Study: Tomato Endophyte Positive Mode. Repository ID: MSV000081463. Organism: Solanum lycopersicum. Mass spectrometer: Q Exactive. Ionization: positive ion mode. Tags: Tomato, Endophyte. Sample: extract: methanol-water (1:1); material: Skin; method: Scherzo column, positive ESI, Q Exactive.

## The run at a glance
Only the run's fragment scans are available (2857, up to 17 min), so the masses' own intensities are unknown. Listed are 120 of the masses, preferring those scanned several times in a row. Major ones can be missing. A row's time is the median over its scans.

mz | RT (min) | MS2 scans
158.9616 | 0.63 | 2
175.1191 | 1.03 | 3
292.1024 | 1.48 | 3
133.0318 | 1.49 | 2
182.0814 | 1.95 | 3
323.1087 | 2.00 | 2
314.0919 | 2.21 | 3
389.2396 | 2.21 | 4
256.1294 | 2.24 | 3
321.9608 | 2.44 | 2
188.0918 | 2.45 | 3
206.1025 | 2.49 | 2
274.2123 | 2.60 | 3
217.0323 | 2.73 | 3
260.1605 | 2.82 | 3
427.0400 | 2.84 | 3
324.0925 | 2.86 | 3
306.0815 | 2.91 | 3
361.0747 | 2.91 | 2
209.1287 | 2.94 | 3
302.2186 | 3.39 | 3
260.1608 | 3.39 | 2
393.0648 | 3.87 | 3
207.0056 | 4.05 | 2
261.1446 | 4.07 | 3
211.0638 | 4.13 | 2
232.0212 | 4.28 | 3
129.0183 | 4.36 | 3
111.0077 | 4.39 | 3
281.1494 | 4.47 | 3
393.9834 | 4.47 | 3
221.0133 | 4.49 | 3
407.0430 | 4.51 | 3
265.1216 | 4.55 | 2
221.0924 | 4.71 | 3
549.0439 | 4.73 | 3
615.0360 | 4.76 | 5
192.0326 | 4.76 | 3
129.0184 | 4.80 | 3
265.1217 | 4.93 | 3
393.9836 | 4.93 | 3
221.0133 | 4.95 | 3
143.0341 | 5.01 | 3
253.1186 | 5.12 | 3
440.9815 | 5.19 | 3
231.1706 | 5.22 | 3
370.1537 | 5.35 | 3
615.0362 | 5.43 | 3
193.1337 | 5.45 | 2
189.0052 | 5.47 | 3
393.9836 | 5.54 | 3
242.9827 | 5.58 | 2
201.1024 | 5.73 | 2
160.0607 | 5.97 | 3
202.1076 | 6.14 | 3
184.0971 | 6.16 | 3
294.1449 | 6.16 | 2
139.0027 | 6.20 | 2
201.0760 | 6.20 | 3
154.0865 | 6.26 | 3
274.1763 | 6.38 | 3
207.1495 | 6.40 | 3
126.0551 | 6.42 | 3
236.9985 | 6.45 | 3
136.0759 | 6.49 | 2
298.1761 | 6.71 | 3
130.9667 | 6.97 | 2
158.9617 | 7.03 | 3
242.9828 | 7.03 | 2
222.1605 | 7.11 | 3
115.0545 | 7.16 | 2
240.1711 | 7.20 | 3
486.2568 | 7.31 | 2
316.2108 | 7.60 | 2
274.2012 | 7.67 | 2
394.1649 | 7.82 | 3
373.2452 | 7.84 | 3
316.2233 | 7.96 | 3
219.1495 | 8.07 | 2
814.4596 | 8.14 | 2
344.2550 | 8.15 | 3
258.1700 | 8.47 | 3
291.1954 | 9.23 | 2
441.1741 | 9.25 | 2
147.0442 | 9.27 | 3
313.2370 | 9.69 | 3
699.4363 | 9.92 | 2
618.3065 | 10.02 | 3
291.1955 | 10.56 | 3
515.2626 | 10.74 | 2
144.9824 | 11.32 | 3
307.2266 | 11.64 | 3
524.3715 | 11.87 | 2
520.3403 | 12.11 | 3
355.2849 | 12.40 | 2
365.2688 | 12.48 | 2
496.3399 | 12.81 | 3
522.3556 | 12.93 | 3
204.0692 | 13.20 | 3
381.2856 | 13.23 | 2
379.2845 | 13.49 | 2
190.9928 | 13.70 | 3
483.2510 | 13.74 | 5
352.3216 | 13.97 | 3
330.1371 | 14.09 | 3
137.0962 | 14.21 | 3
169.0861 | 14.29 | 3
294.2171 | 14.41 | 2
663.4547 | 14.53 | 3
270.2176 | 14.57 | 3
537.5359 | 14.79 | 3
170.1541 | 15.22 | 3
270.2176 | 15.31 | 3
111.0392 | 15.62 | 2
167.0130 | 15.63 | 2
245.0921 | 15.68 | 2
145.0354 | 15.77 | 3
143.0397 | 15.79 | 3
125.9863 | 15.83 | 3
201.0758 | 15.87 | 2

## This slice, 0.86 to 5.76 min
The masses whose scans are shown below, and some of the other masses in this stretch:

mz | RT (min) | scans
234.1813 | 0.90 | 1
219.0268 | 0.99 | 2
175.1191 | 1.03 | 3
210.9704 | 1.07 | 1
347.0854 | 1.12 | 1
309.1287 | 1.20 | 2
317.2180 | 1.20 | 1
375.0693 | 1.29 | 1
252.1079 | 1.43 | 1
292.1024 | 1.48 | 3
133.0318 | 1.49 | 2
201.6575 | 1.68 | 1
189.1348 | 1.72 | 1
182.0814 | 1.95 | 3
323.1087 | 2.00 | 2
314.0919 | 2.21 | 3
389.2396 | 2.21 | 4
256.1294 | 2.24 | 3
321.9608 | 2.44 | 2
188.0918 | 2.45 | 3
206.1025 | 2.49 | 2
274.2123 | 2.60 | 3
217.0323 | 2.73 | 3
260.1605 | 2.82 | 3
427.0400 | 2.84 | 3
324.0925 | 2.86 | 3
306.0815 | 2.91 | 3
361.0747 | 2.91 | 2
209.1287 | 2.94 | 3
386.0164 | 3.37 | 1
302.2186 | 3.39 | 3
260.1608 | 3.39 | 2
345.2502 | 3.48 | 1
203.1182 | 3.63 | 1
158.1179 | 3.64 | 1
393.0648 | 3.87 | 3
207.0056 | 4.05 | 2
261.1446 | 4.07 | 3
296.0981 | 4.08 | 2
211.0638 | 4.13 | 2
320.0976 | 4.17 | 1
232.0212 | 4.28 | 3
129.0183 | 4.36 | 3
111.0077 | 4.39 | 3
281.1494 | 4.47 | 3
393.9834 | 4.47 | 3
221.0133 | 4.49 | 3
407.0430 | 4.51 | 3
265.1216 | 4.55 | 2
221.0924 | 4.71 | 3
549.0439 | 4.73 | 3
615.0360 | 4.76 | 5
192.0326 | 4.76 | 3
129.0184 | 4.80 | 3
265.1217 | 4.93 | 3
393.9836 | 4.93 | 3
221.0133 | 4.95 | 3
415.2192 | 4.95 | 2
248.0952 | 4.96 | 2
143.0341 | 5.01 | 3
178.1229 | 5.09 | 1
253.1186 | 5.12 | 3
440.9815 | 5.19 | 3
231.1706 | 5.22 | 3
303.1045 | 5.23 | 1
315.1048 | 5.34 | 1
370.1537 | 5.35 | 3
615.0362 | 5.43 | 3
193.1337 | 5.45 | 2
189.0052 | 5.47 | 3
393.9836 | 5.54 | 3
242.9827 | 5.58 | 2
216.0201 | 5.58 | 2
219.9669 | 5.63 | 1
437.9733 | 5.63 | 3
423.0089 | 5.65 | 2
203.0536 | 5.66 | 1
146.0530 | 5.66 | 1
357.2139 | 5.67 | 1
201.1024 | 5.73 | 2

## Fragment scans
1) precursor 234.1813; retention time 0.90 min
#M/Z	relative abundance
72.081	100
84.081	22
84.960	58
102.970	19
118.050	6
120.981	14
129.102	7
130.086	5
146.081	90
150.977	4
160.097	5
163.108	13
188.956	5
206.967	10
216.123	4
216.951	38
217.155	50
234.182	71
C10H24N3O3+; most likely C10H23N3O3 as [M+H]+. No structure assigned.
Peak formulas, by exact mass:
  72.081 = C4H10N+
  84.081 = C5H10N+
  118.050 = C4H8NO3+
  129.102 = C6H13N2O+
  130.086 = C6H12NO2+
  146.081 = C6H12NO3+ loss of C4H12N2
  160.097 = C7H14NO3+ loss of C3H10N2
  163.108 = C6H15N2O3+ loss of C4H9N
  217.155 = C10H21N2O3+ loss of NH3
  234.182 = precursor
Candidates for C10H23N3O3 [M+H]+, with the chance of each:
  NCCCCNCCCNC(=O)C(O)CO (in silico), p=10%
  NCCCNCCCCNC(=O)C(O)CO (in silico), p=7%
  something else, p=83%

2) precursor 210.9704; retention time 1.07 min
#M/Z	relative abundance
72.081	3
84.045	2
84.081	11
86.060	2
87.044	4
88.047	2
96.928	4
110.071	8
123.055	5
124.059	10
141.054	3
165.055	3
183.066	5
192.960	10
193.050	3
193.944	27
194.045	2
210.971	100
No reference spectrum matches. No formula scored well. Losses from the precursor: NH3 to 193.944, H2O to 192.960.

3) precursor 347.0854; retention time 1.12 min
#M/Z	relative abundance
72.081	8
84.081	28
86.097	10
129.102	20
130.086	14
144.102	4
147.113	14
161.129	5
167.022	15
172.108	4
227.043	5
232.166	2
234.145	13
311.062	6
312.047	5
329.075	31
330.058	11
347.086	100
C11H20KN2O8+; most likely C11H20N2O8 as [M+K]+. No structure assigned. This ion alone may not settle the call.
Peak formulas, by exact mass:
  72.081 = C4H10N+
  84.081 = C5H10N+
  86.097 = C5H12N+
  129.102 = C6H13N2O+
  130.086 = C6H12NO2+
  144.102 = C7H14NO2+
  147.113 = C6H15N2O2+
  161.129 = C7H17N2O2+
  167.022 = C5H8KN2O2+
  227.043 = C7H12KN2O4+
  312.047 = C11H15KNO7+ loss of H2O + NH3
  329.075 = C11H18KN2O7+ loss of H2O
  330.058 = C11H17KNO8+ loss of NH3
  347.086 = precursor

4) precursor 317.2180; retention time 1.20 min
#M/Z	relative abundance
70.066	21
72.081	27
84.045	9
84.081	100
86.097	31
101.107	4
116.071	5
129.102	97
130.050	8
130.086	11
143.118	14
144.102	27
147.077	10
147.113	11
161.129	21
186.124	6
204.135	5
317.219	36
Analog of Lysyl-Isoleucine (CCC(C)C(NC(=O)C(N)CCCCN)C(=O)O); mass difference +57.0215, +C2H3NO. That gives C14H28N4O4 ([M+H]+). The formula is firmer than the structure.
Peak formulas, by exact mass:
  70.066 = C4H8N+
  72.081 = C4H10N+
  84.045 = C4H6NO+
  84.081 = C5H10N+
  86.097 = C5H12N+
  101.107 = C5H13N2+
  116.071 = C5H10NO2+
  129.102 = C6H13N2O+
  130.050 = C5H8NO3+
  130.086 = C6H12NO2+
  143.118 = C7H15N2O+
  144.102 = C7H14NO2+
  147.077 = C5H11N2O3+
  147.113 = C6H15N2O2+
  186.124 = C8H16N3O2+
  204.135 = C8H18N3O3+
  317.219 = precursor

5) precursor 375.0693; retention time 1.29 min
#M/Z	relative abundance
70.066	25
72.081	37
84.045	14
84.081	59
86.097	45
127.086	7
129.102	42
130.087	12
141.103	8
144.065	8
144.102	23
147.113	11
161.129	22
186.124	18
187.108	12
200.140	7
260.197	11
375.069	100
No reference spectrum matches. No formula scored well. By mass alone: 161.129 C7H17N2O2+, 147.113 C6H15N2O2+, 144.102 C7H14NO2+, 144.065 C6H10NO3+, 141.103 C7H13N2O+, 130.087 C6H12NO2+, 129.102 C6H13N2O+, 86.097 C5H12N+, 84.081 C5H10N+, 84.045 C4H6NO+, 72.081 C4H10N+, 70.066 C4H8N+. Possible markers: 86.097 (leucine or isoleucine immonium), 84.081 (lysine or pipecolate immonium), 84.045 (glutamate or glutamine fragment).

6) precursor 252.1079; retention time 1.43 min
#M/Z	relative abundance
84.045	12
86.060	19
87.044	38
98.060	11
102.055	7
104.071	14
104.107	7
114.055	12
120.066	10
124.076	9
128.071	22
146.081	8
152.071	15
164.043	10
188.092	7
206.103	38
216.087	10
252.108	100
C9H18NO7+; most likely C9H17NO7 as [M+H]+. No structure assigned.
Peak formulas, by exact mass:
  84.045 = C4H6NO+
  86.060 = C4H8NO+
  87.044 = C4H7O2+
  98.060 = C5H8NO+
  102.055 = C4H8NO2+
  104.071 = C4H10NO2+
  104.107 = C5H14NO+
  114.055 = C5H8NO2+
  120.066 = C4H10NO3+
  124.076 = C7H10NO+
  128.071 = C6H10NO2+
  146.081 = C6H12NO3+
  152.071 = C8H10NO2+
  188.092 = C8H14NO4+ loss of CH2O2 + H2O
  206.103 = C8H16NO5+ loss of CH2O2
  216.087 = C9H14NO5+ loss of 2 H2O
  252.108 = precursor
Candidates for C9H17NO7 [M+H]+, with the chance of each:
  O=C(O)CCC(NCC(O)C(O)CO)C(=O)O, p=13%
  something else, p=87%

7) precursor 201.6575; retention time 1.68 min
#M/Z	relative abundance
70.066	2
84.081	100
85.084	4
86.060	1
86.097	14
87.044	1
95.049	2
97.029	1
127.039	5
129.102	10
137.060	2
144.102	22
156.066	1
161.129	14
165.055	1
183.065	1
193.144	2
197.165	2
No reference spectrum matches. No formula scored well.

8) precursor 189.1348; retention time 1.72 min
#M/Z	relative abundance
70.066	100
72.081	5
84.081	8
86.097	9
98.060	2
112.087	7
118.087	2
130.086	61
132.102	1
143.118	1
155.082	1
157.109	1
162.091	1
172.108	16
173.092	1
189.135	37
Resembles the [M+H]+ spectrum of Arginine (N=C(N)NCCCC(N)C(=O)O, m/z 175.1190); the precursor differs by +CH2. Ion C7H17N4O2+, neutral C7H16N4O2. Suggests one more CH2 (methylated form or homolog). The formula is firmer than the structure.
Peak formulas, by exact mass:
  70.066 = C4H8N+
  72.081 = C4H10N+
  84.081 = C5H10N+
  86.097 = C5H12N+
  98.060 = C5H8NO+ loss of C2H9N3O
  112.087 = C5H10N3+ loss of C2H7NO2
  130.086 = C6H12NO2+ loss of CH5N3
  157.109 = C6H13N4O+ loss of CH4O
  172.108 = C7H14N3O2+ loss of NH3
  189.135 = precursor

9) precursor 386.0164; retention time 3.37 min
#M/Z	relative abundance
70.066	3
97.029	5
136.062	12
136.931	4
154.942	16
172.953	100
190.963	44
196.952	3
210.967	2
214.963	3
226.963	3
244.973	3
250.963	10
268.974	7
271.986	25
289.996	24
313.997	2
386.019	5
Likely inorganic or metal-containing ion.

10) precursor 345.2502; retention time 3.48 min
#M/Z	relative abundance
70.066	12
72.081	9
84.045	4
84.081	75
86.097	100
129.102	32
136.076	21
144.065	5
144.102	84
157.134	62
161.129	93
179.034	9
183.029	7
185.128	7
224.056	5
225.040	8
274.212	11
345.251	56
C16H33N4O4+; most likely C16H32N4O4 as [M+H]+. No structure assigned.
Peak formulas, by exact mass:
  70.066 = C4H8N+
  72.081 = C4H10N+
  84.081 = C5H10N+
  86.097 = C5H12N+
  129.102 = C6H13N2O+
  136.076 = C8H10NO+
  144.065 = C6H10NO3+
  144.102 = C7H14NO2+
  157.134 = C8H17N2O+
  161.129 = C7H17N2O2+
  179.034 = C9H7O4+
  185.128 = C9H17N2O2+
  274.212 = C13H28N3O3+ loss of C3H5NO
  345.251 = precursor

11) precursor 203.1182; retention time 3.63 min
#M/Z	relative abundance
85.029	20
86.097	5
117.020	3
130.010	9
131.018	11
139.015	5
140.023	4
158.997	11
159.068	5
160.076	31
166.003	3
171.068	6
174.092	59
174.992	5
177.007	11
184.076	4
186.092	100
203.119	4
C12H15N2O+; most likely C12H14N2O as [M+H]+. No structure assigned.
Peak formulas, by exact mass:
  160.076 = C10H10NO+ loss of C2H5N
  174.092 = C11H12NO+ loss of CH3N
  186.092 = C12H12NO+ loss of NH3
  203.119 = precursor
Candidates for C12H14N2O [M+H]+, with the chance of each:
  Tetrahydroharmol, CC1NCCc2c1[nH]c1cc(O)ccc21, p=20%
  1-methyl-2,3,4,9-tetrahydro-1H-pyrido[3,4-b]indol-6-ol, CC1NCCc2c1[nH]c1ccc(O)cc21, p=19%
  1,2,3,4,5,6-hexahydroazepino[4,5-b]indol-8-ol, Oc1ccc2c3c([nH]c2c1)CCNCC3, p=3%
  something else, p=58%

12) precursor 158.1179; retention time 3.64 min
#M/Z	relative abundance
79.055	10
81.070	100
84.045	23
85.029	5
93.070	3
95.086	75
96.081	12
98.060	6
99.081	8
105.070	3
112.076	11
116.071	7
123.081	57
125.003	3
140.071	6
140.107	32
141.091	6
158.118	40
C8H16NO2+; most likely C8H15NO2 as [M+H]+. No structure assigned.
Peak formulas, by exact mass:
  79.055 = C6H7+
  81.070 = C6H9+ loss of C2H7NO2
  84.045 = C4H6NO+ loss of C4H10O
  85.029 = C4H5O2+ loss of C4H11N
  95.086 = C7H11+ loss of CH5NO2
  96.081 = C6H10N+ loss of C2H6O2
  98.060 = C5H8NO+ loss of C3H8O
  99.081 = C6H11O+ loss of C2H5NO
  112.076 = C6H10NO+ loss of C2H6O
  116.071 = C5H10NO2+ loss of C3H6
  123.081 = C8H11O+ loss of H2O + NH3
  140.107 = C8H14NO+ loss of H2O
  141.091 = C8H13O2+ loss of NH3
  158.118 = precursor

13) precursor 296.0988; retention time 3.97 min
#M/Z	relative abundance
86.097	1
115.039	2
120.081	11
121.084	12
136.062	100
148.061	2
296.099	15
Tentative composition C11H14N5O5+.
Peak formulas, by exact mass:
  120.081 = C8H10N+
  136.062 = C5H6N5+
  296.099 = precursor
Candidates for C11H13N5O5 [M+H]+, with the chance of each:
  COC(=O)C1OC(n2cnc3c(N)ncnc32)C(O)C1O, p=15%
  something else, p=85%

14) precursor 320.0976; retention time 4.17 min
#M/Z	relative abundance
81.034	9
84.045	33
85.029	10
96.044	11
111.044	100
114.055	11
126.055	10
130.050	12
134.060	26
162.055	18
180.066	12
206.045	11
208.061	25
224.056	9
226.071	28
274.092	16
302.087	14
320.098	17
The ion is C12H18NO9+.
Peak formulas, by exact mass:
  81.034 = C5H5O+
  84.045 = C4H6NO+
  85.029 = C4H5O2+
  96.044 = C5H6NO+
  111.044 = C6H7O2+
  114.055 = C5H8NO2+
  126.055 = C6H8NO2+
  130.050 = C5H8NO3+
  134.060 = C8H8NO+
  162.055 = C9H8NO2+
  180.066 = C9H10NO3+
  206.045 = C10H8NO4+
  208.061 = C10H10NO4+
  224.056 = C10H10NO5+
  226.071 = C10H12NO5+ loss of C2H6O4
  274.092 = C11H16NO7+ loss of CH2O2
  302.087 = C12H16NO8+ loss of H2O
  320.098 = precursor

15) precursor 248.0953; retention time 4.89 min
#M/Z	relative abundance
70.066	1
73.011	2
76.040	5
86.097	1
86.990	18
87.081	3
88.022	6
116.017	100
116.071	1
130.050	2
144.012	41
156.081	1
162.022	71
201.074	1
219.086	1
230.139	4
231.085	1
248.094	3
The ion is C10H18NO4S+. This ion alone may not settle the call.
Peak formulas, by exact mass:
  76.040 = C2H6NO2+
  86.990 = C3H3OS+
  88.022 = C3H6NS+
  116.017 = C4H6NOS+
  144.012 = C5H6NO2S+
  162.022 = C5H8NO3S+ loss of C5H10O
  248.094 = precursor

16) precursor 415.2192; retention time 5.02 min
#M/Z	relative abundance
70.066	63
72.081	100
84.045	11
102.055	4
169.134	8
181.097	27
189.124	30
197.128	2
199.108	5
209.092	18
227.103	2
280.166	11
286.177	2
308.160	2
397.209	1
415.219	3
C18H31N4O7+; most likely C18H30N4O7 as [M+H]+. No structure assigned.
Peak formulas, by exact mass:
  70.066 = C4H8N+
  72.081 = C4H10N+
  84.045 = C4H6NO+
  169.134 = C9H17N2O+
  181.097 = C9H13N2O2+
  189.124 = C8H17N2O3+
  199.108 = C9H15N2O3+
  209.092 = C10H13N2O3+
  280.166 = C14H22N3O3+
  415.219 = precursor
Candidates for C18H30N4O7 [M+H]+, with the chance of each:
  CC(NC(=O)C(NC(=O)C1CCCN1C(=O)C(N)CCC(=O)O)C(C)C)C(=O)O (in silico), p=15%
  something else, p=85%

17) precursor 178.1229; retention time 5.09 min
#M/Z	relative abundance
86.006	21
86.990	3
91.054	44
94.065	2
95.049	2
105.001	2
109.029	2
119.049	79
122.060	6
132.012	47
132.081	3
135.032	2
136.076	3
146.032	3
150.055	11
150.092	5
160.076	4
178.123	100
The ion is C11H16NO+.
Peak formulas, by exact mass:
  91.054 = C7H7+ loss of C4H9NO
  119.049 = C8H7O+ loss of C3H9N
  122.060 = C7H8NO+ loss of C4H8
  150.092 = C9H12NO+ loss of C2H4
  178.123 = precursor

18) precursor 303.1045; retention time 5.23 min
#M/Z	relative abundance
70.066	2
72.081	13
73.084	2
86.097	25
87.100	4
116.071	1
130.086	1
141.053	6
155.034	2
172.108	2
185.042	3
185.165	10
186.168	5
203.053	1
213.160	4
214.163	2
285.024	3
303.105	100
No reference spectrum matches. No formula scored well. Losses from the precursor: C6H10O5 to 141.053. By mass alone: 172.108 C7H14N3O2+, 86.097 C5H12N+, 72.081 C4H10N+, 70.066 C4H8N+. Possible markers: 86.097 (leucine or isoleucine immonium).

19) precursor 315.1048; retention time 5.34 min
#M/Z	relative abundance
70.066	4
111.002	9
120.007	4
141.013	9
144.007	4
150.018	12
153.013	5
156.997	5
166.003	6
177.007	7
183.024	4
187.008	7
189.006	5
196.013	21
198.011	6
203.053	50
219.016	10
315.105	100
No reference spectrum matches. No formula scored well. By mass alone: 70.066 C4H8N+.

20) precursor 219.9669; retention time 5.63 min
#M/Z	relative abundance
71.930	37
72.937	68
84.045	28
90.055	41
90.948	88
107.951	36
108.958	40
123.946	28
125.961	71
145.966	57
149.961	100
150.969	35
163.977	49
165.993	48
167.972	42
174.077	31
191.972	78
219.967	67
Likely inorganic or metal-containing ion.

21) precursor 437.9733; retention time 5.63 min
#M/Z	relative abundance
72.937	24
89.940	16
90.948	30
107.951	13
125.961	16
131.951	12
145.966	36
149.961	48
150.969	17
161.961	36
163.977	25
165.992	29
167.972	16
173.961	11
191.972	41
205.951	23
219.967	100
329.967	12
Likely inorganic or metal-containing ion.

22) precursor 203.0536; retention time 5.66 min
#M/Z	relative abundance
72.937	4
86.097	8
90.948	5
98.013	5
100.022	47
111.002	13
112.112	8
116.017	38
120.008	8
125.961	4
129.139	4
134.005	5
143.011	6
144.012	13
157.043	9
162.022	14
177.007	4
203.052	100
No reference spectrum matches. No formula scored well.

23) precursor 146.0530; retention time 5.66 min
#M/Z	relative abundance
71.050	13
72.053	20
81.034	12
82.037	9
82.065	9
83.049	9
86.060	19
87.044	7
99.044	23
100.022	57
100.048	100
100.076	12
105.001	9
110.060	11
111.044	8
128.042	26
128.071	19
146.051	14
The ion is C6H9O4+. What was isolated is the M+1 isotope of that ion.

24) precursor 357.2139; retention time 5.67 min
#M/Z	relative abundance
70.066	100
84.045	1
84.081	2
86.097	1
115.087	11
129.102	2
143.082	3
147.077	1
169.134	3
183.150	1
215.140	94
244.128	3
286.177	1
[M+H]+ of C16H28N4O5; a weak lead is CC(N)C(=O)NC(C)C(=O)N1CCCC1C(=O)NC(C(=O)O)C(C)C or something close to it. Class: Polypeptides.
Peak formulas, by exact mass:
  70.066 = C4H8N+
  115.087 = C5H11N2O+
  215.140 = C10H19N2O3+

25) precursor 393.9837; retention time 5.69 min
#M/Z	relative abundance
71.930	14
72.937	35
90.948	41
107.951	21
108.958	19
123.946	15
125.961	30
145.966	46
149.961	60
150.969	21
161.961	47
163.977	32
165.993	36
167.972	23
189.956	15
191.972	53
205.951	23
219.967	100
Likely inorganic or metal-containing ion.

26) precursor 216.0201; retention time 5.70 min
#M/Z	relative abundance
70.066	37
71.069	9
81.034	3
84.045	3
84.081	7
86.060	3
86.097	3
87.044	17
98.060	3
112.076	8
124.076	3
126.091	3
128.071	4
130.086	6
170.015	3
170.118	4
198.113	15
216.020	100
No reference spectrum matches. No formula scored well.

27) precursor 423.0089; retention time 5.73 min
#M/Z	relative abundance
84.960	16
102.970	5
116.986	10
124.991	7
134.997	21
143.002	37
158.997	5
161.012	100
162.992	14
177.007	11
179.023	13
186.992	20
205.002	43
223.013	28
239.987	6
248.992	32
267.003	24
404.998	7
Likely metal adduct ion.

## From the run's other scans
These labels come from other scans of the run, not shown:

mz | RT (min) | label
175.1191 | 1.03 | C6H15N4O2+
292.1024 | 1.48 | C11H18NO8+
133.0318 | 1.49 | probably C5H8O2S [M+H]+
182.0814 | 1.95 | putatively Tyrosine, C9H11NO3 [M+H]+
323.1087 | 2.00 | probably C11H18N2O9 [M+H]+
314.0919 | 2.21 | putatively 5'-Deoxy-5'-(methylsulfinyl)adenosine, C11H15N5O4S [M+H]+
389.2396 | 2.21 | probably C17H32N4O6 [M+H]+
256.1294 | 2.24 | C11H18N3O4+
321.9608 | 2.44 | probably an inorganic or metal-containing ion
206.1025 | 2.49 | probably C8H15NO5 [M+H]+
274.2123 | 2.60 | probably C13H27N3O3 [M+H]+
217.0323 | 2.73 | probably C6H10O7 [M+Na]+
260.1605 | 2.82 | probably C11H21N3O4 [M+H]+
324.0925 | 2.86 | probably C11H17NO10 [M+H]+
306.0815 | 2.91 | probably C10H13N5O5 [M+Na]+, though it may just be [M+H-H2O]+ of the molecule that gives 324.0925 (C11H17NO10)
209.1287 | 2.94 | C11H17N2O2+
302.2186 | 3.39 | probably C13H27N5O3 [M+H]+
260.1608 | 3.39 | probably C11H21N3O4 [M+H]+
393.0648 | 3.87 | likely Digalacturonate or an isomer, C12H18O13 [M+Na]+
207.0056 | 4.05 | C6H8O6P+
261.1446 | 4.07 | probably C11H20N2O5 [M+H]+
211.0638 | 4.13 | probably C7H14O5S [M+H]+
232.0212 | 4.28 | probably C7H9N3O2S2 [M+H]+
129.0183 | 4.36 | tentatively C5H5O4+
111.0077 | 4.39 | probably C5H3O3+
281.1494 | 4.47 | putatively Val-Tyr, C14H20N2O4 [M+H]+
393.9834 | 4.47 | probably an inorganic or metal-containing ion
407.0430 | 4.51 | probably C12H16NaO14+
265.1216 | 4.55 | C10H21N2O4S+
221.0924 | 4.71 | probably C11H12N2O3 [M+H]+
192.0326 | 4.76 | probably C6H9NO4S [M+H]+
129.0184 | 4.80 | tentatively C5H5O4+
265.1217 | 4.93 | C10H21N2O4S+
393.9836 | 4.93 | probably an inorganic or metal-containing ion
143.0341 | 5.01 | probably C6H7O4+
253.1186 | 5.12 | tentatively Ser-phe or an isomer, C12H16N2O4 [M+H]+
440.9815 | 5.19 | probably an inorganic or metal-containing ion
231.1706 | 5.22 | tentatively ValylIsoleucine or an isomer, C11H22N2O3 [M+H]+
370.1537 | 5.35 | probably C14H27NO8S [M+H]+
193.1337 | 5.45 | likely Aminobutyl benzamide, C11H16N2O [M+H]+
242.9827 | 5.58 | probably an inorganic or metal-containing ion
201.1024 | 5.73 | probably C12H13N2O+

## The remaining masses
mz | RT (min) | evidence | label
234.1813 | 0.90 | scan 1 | probably C10H23N3O3 [M+H]+
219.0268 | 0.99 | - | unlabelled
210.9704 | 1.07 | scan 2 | unlabelled
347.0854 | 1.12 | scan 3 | probably C11H20N2O8 [M+K]+
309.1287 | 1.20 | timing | probably [M+H]+ of the molecule that gives 347.0854 (C11H20N2O8)
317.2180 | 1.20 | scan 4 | probably C14H28N4O4 [M+H]+
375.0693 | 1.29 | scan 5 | unlabelled
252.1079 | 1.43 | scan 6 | probably C9H17NO7 [M+H]+
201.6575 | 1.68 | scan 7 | unlabelled
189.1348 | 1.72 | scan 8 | probably C7H16N4O2 [M+H]+
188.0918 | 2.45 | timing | probably [M+H-H2O]+ of the molecule that gives 206.1025 (C8H15NO5)
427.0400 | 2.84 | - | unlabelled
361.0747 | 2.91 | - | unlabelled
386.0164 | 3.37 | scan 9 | probably an inorganic or metal-containing ion
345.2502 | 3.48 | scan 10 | probably C16H32N4O4 [M+H]+
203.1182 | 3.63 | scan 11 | probably C12H14N2O [M+H]+
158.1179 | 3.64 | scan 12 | probably C8H15NO2 [M+H]+
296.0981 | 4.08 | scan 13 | tentatively C11H14N5O5+
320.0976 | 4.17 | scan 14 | C12H18NO9+
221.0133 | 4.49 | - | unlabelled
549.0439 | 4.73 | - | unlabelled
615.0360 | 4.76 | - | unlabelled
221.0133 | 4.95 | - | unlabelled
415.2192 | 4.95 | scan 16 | probably C18H30N4O7 [M+H]+
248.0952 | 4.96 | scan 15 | probably C10H18NO4S+
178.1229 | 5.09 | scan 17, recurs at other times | C11H16NO+ (perhaps background, or a peak's tail)
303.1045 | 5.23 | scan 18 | unlabelled
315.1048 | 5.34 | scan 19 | unlabelled
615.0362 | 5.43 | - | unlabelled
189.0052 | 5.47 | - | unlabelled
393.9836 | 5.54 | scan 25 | probably an inorganic or metal-containing ion
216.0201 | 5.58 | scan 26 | unlabelled
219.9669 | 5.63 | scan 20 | probably an inorganic or metal-containing ion
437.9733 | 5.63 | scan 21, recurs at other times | probably an inorganic or metal-containing ion (perhaps background, or a peak's tail)
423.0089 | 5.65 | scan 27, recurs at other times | probably a metal adduct ion (perhaps background, or a peak's tail)
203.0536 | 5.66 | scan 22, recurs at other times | unlabelled (perhaps background, or a peak's tail)
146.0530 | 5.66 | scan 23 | perhaps an isotope peak of C6H9O4+
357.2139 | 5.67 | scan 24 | tentatively CC(N)C(=O)NC(C)C(=O)N1CCCC1C(=O)NC(C(=O)O)C(C)C or an isomer, C16H28N4O5 [M+H]+

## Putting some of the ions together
- At 1.12 min, 2 masses probably come from one molecule, C11H20N2O8: 347.0854 [M+K]+ and 309.1287 [M+H]+.
- At 2.49 min, 2 masses probably come from one molecule, C8H15NO5: 206.1025 [M+H]+ and 188.0918 [M+H-H2O]+.